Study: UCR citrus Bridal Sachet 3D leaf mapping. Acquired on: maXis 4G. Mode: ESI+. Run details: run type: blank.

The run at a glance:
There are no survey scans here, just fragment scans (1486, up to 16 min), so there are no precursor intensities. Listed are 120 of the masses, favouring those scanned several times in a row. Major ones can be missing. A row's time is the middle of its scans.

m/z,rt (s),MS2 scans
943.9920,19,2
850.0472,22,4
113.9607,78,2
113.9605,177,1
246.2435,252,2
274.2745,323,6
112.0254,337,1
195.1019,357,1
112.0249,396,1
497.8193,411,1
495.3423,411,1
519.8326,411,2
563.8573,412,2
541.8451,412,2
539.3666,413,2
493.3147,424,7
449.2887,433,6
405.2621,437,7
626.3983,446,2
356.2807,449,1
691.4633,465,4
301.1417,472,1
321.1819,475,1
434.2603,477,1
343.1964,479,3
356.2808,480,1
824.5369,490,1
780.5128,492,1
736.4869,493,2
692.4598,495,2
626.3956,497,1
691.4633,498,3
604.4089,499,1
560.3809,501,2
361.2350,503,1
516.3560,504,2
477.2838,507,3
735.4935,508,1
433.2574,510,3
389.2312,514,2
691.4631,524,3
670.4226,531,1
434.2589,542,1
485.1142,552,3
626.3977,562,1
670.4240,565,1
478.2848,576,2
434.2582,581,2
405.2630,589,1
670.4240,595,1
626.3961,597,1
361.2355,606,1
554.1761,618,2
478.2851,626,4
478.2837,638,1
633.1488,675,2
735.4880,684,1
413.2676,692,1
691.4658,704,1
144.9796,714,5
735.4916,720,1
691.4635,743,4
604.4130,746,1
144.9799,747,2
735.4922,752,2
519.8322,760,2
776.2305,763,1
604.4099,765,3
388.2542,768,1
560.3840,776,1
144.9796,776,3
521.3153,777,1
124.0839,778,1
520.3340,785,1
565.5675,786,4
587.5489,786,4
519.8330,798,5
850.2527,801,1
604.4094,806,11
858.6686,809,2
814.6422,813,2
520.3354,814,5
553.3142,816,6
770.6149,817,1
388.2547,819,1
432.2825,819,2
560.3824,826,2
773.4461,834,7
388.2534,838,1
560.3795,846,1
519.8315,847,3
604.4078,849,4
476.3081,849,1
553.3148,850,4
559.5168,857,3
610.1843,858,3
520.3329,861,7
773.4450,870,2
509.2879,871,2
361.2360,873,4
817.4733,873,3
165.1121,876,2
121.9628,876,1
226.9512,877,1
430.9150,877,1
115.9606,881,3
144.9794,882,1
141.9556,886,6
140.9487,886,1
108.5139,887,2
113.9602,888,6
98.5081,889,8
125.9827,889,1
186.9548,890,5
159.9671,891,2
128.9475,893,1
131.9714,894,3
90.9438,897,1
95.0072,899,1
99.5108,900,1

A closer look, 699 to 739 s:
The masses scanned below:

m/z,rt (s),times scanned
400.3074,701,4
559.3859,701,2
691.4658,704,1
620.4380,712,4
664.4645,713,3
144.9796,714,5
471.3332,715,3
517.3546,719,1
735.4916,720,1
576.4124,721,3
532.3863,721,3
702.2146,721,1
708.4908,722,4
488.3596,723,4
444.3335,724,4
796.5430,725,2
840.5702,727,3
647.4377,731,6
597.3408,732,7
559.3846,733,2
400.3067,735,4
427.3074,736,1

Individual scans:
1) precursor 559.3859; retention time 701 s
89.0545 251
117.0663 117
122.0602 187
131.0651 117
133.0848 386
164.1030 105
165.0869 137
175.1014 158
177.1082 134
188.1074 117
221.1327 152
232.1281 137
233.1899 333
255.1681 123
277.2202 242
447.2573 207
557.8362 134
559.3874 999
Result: Best ion formula, uncertain: C30H55O9+. This scan alone may not settle the call.

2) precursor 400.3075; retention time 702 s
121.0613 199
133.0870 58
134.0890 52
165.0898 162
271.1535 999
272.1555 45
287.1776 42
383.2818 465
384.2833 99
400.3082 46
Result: [M+NH4]+ of C22H38O5; best candidate, uncertain: Triton X-45(n=4), CC(C)(C)CC(C)(C)c1ccc(OCCOCCOCCOCCO)cc1. Estimated probability 0.68. Class: Benzene and substituted derivatives.
Ranked candidates for C22H38O5 [M+NH4]+: 0.68 Triton X-45(n=4), CC(C)(C)CC(C)(C)c1ccc(OCCOCCOCCOCCO)cc1; 0.32 none of these
Annotated peaks: 400.3082 C22H42NO5+ (precursor); 271.1535 C14H23O5+

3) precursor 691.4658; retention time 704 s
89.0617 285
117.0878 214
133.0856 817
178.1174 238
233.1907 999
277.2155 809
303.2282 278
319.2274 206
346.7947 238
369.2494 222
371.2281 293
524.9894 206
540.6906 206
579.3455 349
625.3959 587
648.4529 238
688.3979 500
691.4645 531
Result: Best ion formula, uncertain: C36H67O12+. This scan alone may not settle the call. Much of the strong signal is not assigned to this ion.

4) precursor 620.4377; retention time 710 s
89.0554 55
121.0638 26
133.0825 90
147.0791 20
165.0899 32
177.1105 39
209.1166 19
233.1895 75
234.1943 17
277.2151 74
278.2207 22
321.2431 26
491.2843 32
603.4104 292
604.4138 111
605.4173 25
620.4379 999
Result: [M+NH4]+ of C32H58O10; best candidate, uncertain: Igepal CA, CC(C)(C)CC(C)(C)c1ccc(OCCOCCOCCOCCOCCOCCOCCOCCOCCO)cc1. Estimated probability 0.60. Class: Benzene and substituted derivatives.
Ranked candidates for C32H58O10 [M+NH4]+: 0.60 Igepal CA, CC(C)(C)CC(C)(C)c1ccc(OCCOCCOCCOCCOCCOCCOCCOCCOCCO)cc1; 0.13 CCCCCCCCc1ccc(OCCOCCOCCOCCOCCOCCOCCOCCOCCO)cc1; 0.27 none of these
Annotated peaks: 620.4379 C32H62NO10+ (precursor); 603.4104 C32H59O10+ (NH3 lost); 491.2843 C24H43O10+; 321.2431 C20H33O3+; 209.1166 C12H17O3+; 147.0791 C10H11O+

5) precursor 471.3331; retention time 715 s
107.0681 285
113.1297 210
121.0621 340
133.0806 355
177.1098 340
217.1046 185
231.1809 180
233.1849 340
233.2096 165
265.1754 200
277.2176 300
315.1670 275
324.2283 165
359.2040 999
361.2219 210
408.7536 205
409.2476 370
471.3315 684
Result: Best ion formula, uncertain: C26H47O7+. This scan alone may not settle the call. Much of the strong signal is not assigned to this ion.

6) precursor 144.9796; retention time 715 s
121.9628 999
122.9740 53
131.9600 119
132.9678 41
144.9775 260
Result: Likely inorganic or metal-containing ion. This scan alone may not settle the call. Estimated probability 0.76.

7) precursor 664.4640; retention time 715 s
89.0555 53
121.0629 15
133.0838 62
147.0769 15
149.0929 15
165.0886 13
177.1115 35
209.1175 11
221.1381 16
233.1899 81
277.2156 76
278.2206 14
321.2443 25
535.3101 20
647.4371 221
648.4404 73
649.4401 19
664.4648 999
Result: [M+NH4]+ of C34H62O11; best candidate, uncertain: Oxtoxynol-10, CC(C)(C)CC(C)(C)c1ccc(OCCOCCOCCOCCOCCOCCOCCOCCOCCOCCO)cc1. Estimated probability 0.60. Class: Benzene and substituted derivatives.
Ranked candidates for C34H62O11 [M+NH4]+: 0.60 Oxtoxynol-10, CC(C)(C)CC(C)(C)c1ccc(OCCOCCOCCOCCOCCOCCOCCOCCOCCOCCO)cc1; 0.10 CCCCCCCCc1ccc(OCCOCCOCCOCCOCCOCCOCCOCCOCCOCCO)cc1; 0.04 CCCCCC(C)(C)c1ccc(OCCOCCOCCOCCOCCOCCOCCOCCOCCOCCO)cc1; 0.26 none of these
Annotated peaks: 664.4648 C34H66NO11+ (precursor); 647.4371 C34H63O11+ (NH3 lost); 535.3101 C26H47O11+; 221.1381 C10H21O5+; 209.1175 C12H17O3+

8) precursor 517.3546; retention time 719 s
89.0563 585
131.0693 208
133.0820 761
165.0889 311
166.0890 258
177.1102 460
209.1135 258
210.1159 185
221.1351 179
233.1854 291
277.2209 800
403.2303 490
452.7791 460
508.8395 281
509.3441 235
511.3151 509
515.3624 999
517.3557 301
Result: Best ion formula, uncertain: C28H51O8+. The selected precursor is its M+2 isotope peak.

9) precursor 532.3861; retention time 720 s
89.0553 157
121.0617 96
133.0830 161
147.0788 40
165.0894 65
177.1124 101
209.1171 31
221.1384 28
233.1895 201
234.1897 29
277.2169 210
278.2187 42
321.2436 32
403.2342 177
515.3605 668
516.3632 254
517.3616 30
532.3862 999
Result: [M+NH4]+ of C28H50O8, probably CC(C)(C)CC(C)(C)c1ccc(OCCOCCOCCOCCOCCOCCOCCO)cc1. Estimated probability 0.76. Class: Benzene and substituted derivatives.
Ranked candidates for C28H50O8 [M+NH4]+: 0.76 CC(C)(C)CC(C)(C)c1ccc(OCCOCCOCCOCCOCCOCCOCCO)cc1; 0.04 CCCCCC(C)(C)c1ccc(OCCOCCOCCOCCOCCOCCOCCO)cc1; 0.20 none of these
Annotated peaks: 532.3862 C28H54NO8+ (precursor); 515.3605 C28H51O8+ (NH3 lost); 403.2342 C20H35O8+; 209.1171 C12H17O3+; 147.0788 C10H11O+

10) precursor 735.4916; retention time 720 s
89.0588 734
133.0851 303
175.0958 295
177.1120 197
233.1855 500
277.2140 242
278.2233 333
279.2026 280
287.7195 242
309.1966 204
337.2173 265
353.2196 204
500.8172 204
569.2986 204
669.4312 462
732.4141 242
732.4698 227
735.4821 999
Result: Best ion formula, uncertain: C38H71O13+. This scan alone may not settle the call.

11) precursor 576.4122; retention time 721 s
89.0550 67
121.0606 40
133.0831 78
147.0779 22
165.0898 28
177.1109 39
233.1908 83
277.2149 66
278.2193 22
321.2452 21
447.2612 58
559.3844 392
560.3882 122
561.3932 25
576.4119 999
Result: [M+NH4]+ of C30H54O9, probably Anapoe-X-114, CC(C)(C)CC(C)(C)c1ccc(OCCOCCOCCOCCOCCOCCOCCOCCO)cc1. Estimated probability 0.75. Class: Benzene and substituted derivatives.
Ranked candidates for C30H54O9 [M+NH4]+: 0.75 Anapoe-X-114, CC(C)(C)CC(C)(C)c1ccc(OCCOCCOCCOCCOCCOCCOCCOCCO)cc1; 0.04 CCCCCCCCc1ccc(OCCOCCOCCOCCOCCOCCOCCOCCO)cc1; 0.21 none of these
Annotated peaks: 576.4119 C30H58NO9+ (precursor); 559.3844 C30H55O9+ (NH3 lost); 447.2612 C22H39O9+

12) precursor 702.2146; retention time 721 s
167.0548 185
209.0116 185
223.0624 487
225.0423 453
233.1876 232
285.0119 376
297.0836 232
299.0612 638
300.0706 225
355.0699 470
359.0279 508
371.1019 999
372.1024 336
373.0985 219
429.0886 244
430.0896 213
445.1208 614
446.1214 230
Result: Likely siloxane background ion. This scan alone may not settle the call. Estimated probability 0.93.

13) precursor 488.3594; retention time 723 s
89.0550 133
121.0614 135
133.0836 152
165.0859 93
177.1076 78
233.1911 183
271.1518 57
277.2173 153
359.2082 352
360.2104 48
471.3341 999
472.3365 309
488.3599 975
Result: [M+NH4]+ of C26H46O7, probably CC(C)(C)CC(C)(C)c1ccc(OCCOCCOCCOCCOCCOCCO)cc1. Estimated probability 0.75. Class: Benzene and substituted derivatives.
Ranked candidates for C26H46O7 [M+NH4]+: 0.75 CC(C)(C)CC(C)(C)c1ccc(OCCOCCOCCOCCOCCOCCO)cc1; 0.25 none of these
Annotated peaks: 488.3599 C26H50NO7+ (precursor); 471.3341 C26H47O7+ (NH3 lost); 359.2082 C18H31O7+; 271.1518 C14H23O5+

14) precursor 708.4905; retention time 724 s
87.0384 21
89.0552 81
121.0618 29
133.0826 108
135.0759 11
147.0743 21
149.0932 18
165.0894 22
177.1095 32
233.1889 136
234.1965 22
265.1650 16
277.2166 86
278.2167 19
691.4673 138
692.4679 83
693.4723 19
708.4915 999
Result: The ion is C36H70NO12+. This scan alone may not settle the call.

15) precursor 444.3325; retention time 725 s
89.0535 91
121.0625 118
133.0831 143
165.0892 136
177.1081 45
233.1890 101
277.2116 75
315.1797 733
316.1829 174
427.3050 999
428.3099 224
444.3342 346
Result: [M+NH4]+ of C24H42O6, probably CC(C)(C)CC(C)(C)c1ccc(OCCOCCOCCOCCOCCO)cc1. Estimated probability 0.72. Class: Benzene and substituted derivatives. This scan alone may not settle the call.
Ranked candidates for C24H42O6 [M+NH4]+: 0.72 CC(C)(C)CC(C)(C)c1ccc(OCCOCCOCCOCCOCCO)cc1; 0.28 none of these
Annotated peaks: 444.3342 C24H46NO6+ (precursor); 427.3050 C24H43O6+ (NH3 lost); 315.1797 C16H27O6+

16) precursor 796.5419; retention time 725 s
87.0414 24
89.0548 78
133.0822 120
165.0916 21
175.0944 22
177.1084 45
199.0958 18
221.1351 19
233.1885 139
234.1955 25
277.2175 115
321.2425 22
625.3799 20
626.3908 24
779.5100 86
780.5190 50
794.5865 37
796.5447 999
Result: Tentatively Triton X-100.13, CC(C)(C)CC(C)(C)c1ccc(OCCOCCOCCOCCOCCOCCOCCOCCOCCOCCOCCOCCOCCO)cc1 or a related isomer (C40H74O14, [M+NH4]+). Estimated probability 0.51.
Ranked candidates for C40H74O14 [M+NH4]+: 0.49 Triton X-100.13, CC(C)(C)CC(C)(C)c1ccc(OCCOCCOCCOCCOCCOCCOCCOCCOCCOCCOCCOCCOCCO)cc1; 0.11 CCCCCCCCc1ccc(OCCOCCOCCOCCOCCOCCOCCOCCOCCOCCOCCOCCOCCO)cc1; 0.40 none of these
Annotated peaks: 796.5447 C40H78NO14+ (precursor); 779.5100 C40H75O14+ (NH3 lost); 625.3799 C30H57O13+; 321.2425 C20H33O3+; 199.0958 C10H15O4+; 175.0944 C8H15O4+

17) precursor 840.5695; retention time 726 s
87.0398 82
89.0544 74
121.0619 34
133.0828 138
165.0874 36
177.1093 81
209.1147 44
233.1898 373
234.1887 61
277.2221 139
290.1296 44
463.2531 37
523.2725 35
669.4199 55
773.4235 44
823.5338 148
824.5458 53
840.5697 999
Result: Best ion formula, uncertain: C42H82NO15+. This scan alone may not settle the call. Estimated probability 0.79.
Ranked candidates for C42H78O15 [M+NH4]+: 0.06 CCCCCCCCc1ccc(OCCOCCOCCOCCOCCOCCOCCOCCOCCOCCOCCOCCOCCOCCO)cc1; 0.05 Triton X-100.14, CC(C)(C)CC(C)(C)c1ccc(OCCOCCOCCOCCOCCOCCOCCOCCOCCOCCOCCOCCOCCOCCO)cc1; 0.89 none of these
Annotated peaks: 840.5697 C42H82NO15+ (precursor); 823.5338 C42H79O15+ (NH3 lost); 523.2725 C24H43O12+; 463.2531 C22H39O10+; 209.1147 C12H17O3+

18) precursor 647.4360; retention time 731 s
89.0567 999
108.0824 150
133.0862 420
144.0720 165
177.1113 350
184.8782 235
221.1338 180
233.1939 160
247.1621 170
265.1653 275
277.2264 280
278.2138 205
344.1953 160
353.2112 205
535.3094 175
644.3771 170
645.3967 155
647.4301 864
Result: Best ion formula, uncertain: C34H63O11+. This scan alone may not settle the call. Much of the strong signal is not assigned to this ion.

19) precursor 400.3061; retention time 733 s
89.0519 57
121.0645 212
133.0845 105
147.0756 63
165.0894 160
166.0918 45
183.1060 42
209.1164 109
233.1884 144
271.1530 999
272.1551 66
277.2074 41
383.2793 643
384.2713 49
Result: [M+NH4]+ of C22H38O5; best candidate, uncertain: Triton X-45(n=4), CC(C)(C)CC(C)(C)c1ccc(OCCOCCOCCOCCO)cc1. Estimated probability 0.67. Class: Benzene and substituted derivatives.
Ranked candidates for C22H38O5 [M+NH4]+: 0.67 Triton X-45(n=4), CC(C)(C)CC(C)(C)c1ccc(OCCOCCOCCOCCO)cc1; 0.03 CCCCCC(C)(C)c1ccc(OCCOCCOCCOCCO)cc1; 0.30 none of these
Annotated peaks: 384.2713 C21H38NO5+ (CH4 lost); 383.2793 C22H39O5+ (NH3 lost); 271.1530 C14H23O5+; 209.1164 C12H17O3+

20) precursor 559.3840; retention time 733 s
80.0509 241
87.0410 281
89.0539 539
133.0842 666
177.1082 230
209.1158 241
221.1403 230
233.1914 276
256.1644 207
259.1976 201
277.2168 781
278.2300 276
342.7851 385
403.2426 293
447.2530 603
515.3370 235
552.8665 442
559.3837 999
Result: Best ion formula, uncertain: C30H55O9+. This scan alone may not settle the call. Much of the strong signal is not assigned to this ion.

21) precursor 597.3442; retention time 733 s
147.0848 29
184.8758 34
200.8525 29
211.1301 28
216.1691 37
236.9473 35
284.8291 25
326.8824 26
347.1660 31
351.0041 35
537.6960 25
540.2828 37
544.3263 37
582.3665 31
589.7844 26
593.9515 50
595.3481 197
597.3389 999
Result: The ion is C30H54KO9+. Another ion of the same compound would help confirm this.

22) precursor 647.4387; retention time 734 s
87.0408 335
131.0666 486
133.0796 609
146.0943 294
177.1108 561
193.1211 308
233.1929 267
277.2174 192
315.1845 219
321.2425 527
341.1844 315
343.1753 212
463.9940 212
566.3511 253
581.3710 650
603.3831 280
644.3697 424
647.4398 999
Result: Best ion formula, uncertain: C34H63O11+. This scan alone may not settle the call.

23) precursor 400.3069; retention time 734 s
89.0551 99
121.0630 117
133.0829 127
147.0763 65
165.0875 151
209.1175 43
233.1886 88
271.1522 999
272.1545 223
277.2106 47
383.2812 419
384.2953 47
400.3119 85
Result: Best ion formula, uncertain: C22H42NO5+. This scan alone may not settle the call. Estimated probability 0.88.
Annotated peaks: 383.2812 C22H39O5+ (NH3 lost); 271.1522 C14H23O5+; 209.1175 C12H17O3+

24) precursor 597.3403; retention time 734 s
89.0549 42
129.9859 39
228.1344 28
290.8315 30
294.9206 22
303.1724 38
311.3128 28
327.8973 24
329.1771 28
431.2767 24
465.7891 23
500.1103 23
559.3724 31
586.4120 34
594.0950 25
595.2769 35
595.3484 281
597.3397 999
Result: The ion is C30H54KO9+. Another ion of the same compound would help confirm this.

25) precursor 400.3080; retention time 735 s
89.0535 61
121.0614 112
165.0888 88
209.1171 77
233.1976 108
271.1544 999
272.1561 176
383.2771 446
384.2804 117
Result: [M+NH4]+ of C22H38O5; best candidate, uncertain: Triton X-45(n=4), CC(C)(C)CC(C)(C)c1ccc(OCCOCCOCCOCCO)cc1. Estimated probability 0.65. Class: Benzene and substituted derivatives.
Ranked candidates for C22H38O5 [M+NH4]+: 0.65 Triton X-45(n=4), CC(C)(C)CC(C)(C)c1ccc(OCCOCCOCCOCCO)cc1; 0.03 CCCCCC(C)(C)c1ccc(OCCOCCOCCOCCO)cc1; 0.32 none of these
Annotated peaks: 383.2771 C22H39O5+ (NH3 lost); 271.1544 C14H23O5+; 209.1171 C12H17O3+

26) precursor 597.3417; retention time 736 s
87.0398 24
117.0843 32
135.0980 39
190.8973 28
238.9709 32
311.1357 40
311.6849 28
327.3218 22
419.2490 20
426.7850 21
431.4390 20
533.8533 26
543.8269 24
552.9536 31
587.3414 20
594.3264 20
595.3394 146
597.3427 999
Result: The ion is C30H54KO9+. Another ion of the same compound would help confirm this.

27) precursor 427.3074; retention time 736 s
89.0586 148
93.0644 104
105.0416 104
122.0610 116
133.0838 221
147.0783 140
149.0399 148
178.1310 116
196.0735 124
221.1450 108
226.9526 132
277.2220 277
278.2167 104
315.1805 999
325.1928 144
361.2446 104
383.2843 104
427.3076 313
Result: Best ion formula, uncertain: C24H43O6+. Another ion of the same compound would help confirm this. Much of the strong signal is not assigned to this ion.

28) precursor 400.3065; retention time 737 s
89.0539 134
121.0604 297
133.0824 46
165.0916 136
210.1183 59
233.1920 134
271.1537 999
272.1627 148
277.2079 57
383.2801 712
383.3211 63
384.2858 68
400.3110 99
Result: [M+NH4]+ of C22H38O5; best candidate, uncertain: Triton X-45(n=4), CC(C)(C)CC(C)(C)c1ccc(OCCOCCOCCOCCO)cc1. Estimated probability 0.52. Class: Benzene and substituted derivatives. This scan alone may not settle the call.
Ranked candidates for C22H38O5 [M+NH4]+: 0.52 Triton X-45(n=4), CC(C)(C)CC(C)(C)c1ccc(OCCOCCOCCOCCO)cc1; 0.48 none of these
Annotated peaks: 383.2801 C22H39O5+ (NH3 lost); 271.1537 C14H23O5+

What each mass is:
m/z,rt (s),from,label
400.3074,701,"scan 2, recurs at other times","tentatively Triton X-45(n=4), C22H38O5 [M+NH4]+, usually a lab contaminant (perhaps background, or a peak's tail)"
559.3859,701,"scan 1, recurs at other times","tentatively C30H55O9+ (perhaps background, or a peak's tail)"
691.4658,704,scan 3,tentatively C36H67O12+ (the spectrum may be mixed)
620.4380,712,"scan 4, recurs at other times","tentatively Igepal CA, C32H58O10 [M+NH4]+, usually a lab contaminant (perhaps background, or a peak's tail)"
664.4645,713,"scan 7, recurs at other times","tentatively Oxtoxynol-10, C34H62O11 [M+NH4]+, usually a lab contaminant (perhaps background, or a peak's tail)"
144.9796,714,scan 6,probably an inorganic or metal-containing ion
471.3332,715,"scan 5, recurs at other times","tentatively C26H47O7+ (the spectrum may be mixed) (perhaps background, or a peak's tail)"
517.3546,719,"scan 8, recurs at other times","perhaps an isotope peak of C28H51O8+ (perhaps background, or a peak's tail)"
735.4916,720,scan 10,tentatively C38H71O13+
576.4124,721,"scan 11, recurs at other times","likely Anapoe-X-114, C30H54O9 [M+NH4]+, usually a lab contaminant (perhaps background, or a peak's tail)"
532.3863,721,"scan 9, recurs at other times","likely CC(C)(C)CC(C)(C)c1ccc(OCCOCCOCCOCCOCCOCCOCCO)cc1, C28H50O8 [M+NH4]+, usually a lab contaminant (perhaps background, or a peak's tail)"
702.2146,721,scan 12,probably a siloxane background ion
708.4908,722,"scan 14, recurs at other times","probably C36H70NO12+ (perhaps background, or a peak's tail)"
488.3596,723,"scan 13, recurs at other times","likely CC(C)(C)CC(C)(C)c1ccc(OCCOCCOCCOCCOCCOCCO)cc1, C26H46O7 [M+NH4]+, usually a lab contaminant (perhaps background, or a peak's tail)"
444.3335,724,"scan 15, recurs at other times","likely CC(C)(C)CC(C)(C)c1ccc(OCCOCCOCCOCCOCCO)cc1, C24H42O6 [M+NH4]+, usually a lab contaminant (perhaps background, or a peak's tail)"
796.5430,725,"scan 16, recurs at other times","tentatively Triton X-100.13 or an isomer, C40H74O14 [M+NH4]+, usually a lab contaminant (perhaps background, or a peak's tail)"
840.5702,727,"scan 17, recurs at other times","tentatively C42H82NO15+ (perhaps background, or a peak's tail)"
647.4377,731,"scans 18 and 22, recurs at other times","tentatively C34H63O11+ (the spectrum may be mixed) (perhaps background, or a peak's tail)"
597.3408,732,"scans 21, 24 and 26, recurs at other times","probably C30H54KO9+ (perhaps background, or a peak's tail)"
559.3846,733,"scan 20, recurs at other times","tentatively C30H55O9+ (the spectrum may be mixed) (perhaps background, or a peak's tail)"
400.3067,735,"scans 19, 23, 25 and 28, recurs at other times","tentatively Triton X-45(n=4), C22H38O5 [M+NH4]+, usually a lab contaminant (perhaps background, or a peak's tail)"
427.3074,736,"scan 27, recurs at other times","tentatively C24H43O6+ (the spectrum may be mixed) (perhaps background, or a peak's tail)"